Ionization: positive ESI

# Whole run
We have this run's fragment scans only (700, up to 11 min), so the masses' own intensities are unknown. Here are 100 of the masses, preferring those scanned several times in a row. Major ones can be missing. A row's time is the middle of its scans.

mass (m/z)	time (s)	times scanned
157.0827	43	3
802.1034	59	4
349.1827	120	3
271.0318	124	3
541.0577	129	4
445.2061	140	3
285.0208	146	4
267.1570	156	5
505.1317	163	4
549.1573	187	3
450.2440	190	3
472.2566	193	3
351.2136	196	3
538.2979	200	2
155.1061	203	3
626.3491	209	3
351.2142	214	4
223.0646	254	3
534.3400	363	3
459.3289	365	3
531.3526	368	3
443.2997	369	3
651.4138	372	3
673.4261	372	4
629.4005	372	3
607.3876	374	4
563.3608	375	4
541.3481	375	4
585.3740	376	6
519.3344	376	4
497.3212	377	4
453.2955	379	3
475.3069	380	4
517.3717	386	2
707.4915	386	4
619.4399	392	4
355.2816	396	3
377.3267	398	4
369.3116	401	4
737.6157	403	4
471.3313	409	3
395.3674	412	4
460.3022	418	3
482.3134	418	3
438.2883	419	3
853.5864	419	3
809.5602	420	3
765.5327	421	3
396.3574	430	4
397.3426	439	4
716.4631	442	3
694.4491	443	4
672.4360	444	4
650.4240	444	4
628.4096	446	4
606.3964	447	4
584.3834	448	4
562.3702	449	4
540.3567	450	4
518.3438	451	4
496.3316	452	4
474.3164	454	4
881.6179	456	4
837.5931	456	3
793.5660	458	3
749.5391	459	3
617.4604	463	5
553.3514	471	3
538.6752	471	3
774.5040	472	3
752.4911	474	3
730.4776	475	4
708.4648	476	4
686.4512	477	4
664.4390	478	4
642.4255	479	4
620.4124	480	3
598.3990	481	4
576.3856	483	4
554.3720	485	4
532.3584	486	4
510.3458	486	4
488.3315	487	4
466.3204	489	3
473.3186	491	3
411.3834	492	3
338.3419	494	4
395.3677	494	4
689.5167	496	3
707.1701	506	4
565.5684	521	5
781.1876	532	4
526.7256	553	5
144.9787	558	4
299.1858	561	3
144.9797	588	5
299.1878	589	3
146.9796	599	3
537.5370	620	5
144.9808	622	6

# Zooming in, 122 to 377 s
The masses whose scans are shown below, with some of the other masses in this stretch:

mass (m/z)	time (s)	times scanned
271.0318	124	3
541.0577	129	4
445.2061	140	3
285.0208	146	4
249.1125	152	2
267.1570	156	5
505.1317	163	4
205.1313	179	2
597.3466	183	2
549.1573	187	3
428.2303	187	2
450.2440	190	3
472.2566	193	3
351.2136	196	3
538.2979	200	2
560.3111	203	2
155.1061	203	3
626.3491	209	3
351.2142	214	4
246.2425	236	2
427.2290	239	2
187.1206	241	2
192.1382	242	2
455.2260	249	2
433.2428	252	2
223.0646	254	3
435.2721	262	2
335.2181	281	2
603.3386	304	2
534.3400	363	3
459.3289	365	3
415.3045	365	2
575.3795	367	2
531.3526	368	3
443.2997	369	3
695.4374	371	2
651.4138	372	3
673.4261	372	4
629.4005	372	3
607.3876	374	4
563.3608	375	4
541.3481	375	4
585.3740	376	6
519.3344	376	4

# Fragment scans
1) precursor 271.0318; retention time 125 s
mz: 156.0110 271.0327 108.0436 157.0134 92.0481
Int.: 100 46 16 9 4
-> sulfamethizole, C9H10N4O2S2, [M+H]+, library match (level 2). SMILES Cc1nnc(NS(=O)(=O)c2ccc(N)cc2)s1 No standard was run, so an isomer is possible.
Annotated peaks:
  108.0436 C6H6NO+
  156.0110 C6H6NO2S+ from *S(=O)(=O)c1ccc(N)cc1
  271.0327 C9H11N4O2S2+ precursor

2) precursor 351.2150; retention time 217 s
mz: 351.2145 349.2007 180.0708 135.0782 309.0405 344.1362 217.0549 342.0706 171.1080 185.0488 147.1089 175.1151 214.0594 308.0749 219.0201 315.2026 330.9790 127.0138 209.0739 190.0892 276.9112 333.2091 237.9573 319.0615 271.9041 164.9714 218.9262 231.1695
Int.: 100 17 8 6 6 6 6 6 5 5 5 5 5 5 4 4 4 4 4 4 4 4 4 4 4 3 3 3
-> Tentative composition C20H31O5+. This scan alone may not settle the call.

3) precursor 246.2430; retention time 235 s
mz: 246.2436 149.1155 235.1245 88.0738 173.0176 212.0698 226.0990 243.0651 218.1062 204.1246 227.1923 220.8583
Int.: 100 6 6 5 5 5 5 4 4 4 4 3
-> Tentative composition C14H32NO2+.

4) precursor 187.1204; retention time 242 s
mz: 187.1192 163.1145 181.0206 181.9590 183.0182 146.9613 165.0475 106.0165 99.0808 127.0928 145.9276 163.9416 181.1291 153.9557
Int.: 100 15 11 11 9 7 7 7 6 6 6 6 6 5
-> Ion formula C10H16N2Na+; adduct and structure open. This ion alone may not settle the call.

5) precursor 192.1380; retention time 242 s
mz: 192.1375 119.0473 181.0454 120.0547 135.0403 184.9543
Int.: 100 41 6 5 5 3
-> Tentative composition C12H18NO+.

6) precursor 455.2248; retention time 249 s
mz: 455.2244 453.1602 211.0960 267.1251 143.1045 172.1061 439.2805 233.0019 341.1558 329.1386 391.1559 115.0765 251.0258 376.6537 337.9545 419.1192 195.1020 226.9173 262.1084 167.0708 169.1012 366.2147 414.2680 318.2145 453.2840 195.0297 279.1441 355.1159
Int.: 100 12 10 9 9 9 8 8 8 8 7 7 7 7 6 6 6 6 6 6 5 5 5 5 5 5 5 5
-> Tentative composition C21H36NaO9+. This scan alone may not settle the call.

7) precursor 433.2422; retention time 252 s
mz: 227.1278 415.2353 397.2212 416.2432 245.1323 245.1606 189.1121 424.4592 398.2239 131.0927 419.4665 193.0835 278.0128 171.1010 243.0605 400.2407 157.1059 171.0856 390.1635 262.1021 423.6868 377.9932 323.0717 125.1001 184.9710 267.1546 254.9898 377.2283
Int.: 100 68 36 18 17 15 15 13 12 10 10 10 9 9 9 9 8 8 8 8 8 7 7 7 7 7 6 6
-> Tentative composition C21H37O9+.

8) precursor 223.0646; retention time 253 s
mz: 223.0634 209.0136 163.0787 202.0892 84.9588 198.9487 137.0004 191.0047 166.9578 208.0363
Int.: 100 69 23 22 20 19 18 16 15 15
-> Reads as siloxane background ion. This scan alone may not settle the call. Confidence 0.93.

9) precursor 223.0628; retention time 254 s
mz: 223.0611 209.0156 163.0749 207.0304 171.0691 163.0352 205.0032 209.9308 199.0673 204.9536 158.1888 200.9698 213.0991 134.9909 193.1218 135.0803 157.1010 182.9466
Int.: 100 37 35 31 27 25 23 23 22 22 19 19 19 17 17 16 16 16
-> Reads as siloxane background ion. This scan alone may not settle the call. Confidence 0.93.

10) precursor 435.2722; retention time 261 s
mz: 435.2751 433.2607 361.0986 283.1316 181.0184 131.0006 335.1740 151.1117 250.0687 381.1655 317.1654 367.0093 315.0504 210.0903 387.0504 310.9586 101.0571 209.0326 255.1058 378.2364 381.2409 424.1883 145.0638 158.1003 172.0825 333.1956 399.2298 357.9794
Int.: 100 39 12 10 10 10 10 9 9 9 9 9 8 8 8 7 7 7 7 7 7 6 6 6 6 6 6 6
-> Mass differences fit 3 H2O to 381.2409. Fragments with one fitting formula: 151.1117 C10H15O+.

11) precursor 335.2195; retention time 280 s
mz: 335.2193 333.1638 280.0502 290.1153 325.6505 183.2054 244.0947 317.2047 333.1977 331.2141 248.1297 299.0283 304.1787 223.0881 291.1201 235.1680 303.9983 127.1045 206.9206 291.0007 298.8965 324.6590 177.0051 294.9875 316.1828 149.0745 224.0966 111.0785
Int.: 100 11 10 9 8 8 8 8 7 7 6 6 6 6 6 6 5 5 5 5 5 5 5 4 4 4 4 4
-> Tentative composition C18H32NaO4+. This scan alone may not settle the call.

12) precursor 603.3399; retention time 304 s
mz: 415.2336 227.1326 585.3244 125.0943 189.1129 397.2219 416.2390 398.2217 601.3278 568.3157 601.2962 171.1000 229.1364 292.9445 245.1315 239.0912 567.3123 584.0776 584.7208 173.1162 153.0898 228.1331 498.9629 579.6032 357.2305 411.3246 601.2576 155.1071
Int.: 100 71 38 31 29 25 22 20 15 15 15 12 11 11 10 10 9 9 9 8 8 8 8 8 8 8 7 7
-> Tentative composition C30H51O12+. This ion alone may not settle the call.

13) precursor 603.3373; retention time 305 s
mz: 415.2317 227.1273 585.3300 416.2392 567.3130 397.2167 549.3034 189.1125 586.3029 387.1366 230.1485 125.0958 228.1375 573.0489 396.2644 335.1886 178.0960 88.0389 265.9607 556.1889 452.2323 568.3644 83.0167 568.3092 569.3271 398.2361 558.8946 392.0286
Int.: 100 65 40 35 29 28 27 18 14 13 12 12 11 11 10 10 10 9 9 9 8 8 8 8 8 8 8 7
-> Ion formula C30H51O12+; adduct and structure open. Confidence 0.94.
Annotated peaks:
  125.0958 C8H13O+
  189.1125 C9H17O4+
  227.1273 C12H19O4+
  415.2317 C21H35O8+
  416.2392 C21H36O8+•
  549.3034 C30H45O9+ (3 H2O lost)
  567.3130 C30H47O10+ (2 H2O lost)

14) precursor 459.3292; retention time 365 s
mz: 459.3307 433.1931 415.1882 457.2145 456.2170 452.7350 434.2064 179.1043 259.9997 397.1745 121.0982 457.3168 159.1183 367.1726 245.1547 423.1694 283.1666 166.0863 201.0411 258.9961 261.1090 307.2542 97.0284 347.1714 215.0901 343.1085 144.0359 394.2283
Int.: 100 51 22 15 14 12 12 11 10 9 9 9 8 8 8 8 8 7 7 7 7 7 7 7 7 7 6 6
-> Ion formula C23H48NaO7+; adduct and structure open. This ion alone may not settle the call. Much of the strong signal is not assigned to this ion.

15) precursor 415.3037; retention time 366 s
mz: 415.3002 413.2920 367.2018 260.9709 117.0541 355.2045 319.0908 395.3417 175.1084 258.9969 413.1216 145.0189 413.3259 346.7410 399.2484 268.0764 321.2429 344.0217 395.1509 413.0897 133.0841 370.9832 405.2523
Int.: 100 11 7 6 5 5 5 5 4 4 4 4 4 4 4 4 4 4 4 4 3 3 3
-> Tentative composition C21H44NaO6+. This ion alone may not settle the call.

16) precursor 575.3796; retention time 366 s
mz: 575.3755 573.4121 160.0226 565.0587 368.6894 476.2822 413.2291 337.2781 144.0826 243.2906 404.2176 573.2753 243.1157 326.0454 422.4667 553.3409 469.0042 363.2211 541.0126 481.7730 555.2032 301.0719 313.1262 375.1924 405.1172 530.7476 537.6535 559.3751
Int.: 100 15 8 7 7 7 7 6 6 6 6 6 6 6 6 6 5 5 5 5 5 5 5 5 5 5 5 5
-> Tentative composition C28H56NaO10+. This scan alone may not settle the call.

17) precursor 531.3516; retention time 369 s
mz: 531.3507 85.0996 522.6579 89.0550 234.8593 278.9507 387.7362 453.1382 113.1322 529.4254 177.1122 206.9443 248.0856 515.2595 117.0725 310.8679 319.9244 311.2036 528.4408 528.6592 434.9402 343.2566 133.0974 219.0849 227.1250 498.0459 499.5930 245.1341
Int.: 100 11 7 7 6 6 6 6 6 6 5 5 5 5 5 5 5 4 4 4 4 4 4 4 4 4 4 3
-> Tentative composition C26H52NaO9+. This ion alone may not settle the call.

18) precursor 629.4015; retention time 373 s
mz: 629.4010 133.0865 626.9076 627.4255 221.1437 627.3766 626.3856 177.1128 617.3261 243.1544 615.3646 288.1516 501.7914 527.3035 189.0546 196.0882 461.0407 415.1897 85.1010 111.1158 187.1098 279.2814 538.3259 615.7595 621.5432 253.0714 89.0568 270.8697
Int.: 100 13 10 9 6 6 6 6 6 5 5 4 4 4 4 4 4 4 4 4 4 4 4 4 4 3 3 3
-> Fragments with one fitting formula: 85.1010 C6H13+.

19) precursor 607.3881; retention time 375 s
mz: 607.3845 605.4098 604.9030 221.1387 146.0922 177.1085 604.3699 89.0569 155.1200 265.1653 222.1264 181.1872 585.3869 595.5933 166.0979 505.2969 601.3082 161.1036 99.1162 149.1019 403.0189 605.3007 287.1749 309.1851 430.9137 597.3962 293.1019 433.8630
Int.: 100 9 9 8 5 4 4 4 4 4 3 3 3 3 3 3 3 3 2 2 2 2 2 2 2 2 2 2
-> Fragments with one fitting formula: 146.0922 C5H12N3O2+, 99.1162 C7H15+.

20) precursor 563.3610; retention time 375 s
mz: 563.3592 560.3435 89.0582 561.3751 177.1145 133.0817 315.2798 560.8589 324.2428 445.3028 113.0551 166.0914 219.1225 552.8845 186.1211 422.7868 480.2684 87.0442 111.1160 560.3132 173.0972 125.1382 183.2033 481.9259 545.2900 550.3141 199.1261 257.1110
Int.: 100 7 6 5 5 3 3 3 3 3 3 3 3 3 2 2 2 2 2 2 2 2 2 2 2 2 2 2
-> Fragments with one fitting formula: 111.1160 C8H15+, 87.0442 C4H7O2+.

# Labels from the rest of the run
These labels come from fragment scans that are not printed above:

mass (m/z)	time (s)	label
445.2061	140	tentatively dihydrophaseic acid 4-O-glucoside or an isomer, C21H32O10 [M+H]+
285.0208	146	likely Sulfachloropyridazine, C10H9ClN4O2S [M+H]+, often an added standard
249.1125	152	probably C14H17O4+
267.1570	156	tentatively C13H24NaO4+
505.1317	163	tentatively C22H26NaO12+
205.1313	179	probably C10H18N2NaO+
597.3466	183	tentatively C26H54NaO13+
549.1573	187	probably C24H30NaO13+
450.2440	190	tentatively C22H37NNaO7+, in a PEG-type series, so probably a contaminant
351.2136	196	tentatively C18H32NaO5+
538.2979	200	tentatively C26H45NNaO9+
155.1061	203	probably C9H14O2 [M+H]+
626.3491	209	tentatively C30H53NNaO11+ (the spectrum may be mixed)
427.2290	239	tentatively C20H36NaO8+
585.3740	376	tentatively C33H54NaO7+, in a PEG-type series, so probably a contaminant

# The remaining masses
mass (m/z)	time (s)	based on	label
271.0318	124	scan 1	putatively sulfamethizole, C9H10N4O2S2 [M+H]+, often an added standard
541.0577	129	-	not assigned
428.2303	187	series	likely an ethoxylated polymer, in a series 44.026 Da apart in neutral mass
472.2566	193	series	likely an ethoxylated polymer, in a series 44.026 Da apart in neutral mass
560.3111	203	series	likely an ethoxylated polymer, in a series 44.026 Da apart in neutral mass
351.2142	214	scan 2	tentatively C20H31O5+
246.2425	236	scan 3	tentatively C14H32NO2+
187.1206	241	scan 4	probably C10H16N2Na+
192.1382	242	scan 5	tentatively C12H18NO+
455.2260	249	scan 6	tentatively C21H36NaO9+
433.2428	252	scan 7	tentatively C21H37O9+
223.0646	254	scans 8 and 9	probably a siloxane background ion
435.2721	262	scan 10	not assigned
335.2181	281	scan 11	tentatively C18H32NaO4+
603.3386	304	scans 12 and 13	tentatively C30H51O12+
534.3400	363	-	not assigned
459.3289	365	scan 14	probably C23H48NaO7+ (the spectrum may be mixed)
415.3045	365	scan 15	tentatively C21H44NaO6+
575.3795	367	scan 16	tentatively C28H56NaO10+
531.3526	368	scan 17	tentatively C26H52NaO9+
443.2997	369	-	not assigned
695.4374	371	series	likely an ethoxylated polymer, in a series 44.026 Da apart in neutral mass
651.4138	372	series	likely an ethoxylated polymer, in a series 44.026 Da apart in neutral mass
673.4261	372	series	likely an ethoxylated polymer, in a series 44.026 Da apart in neutral mass
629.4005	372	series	likely an ethoxylated polymer, in a series 44.026 Da apart in neutral mass
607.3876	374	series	likely an ethoxylated polymer, in a series 44.026 Da apart in neutral mass
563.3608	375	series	likely an ethoxylated polymer, in a series 44.026 Da apart in neutral mass
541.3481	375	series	likely an ethoxylated polymer, in a series 44.026 Da apart in neutral mass
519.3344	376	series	likely an ethoxylated polymer, in a series 44.026 Da apart in neutral mass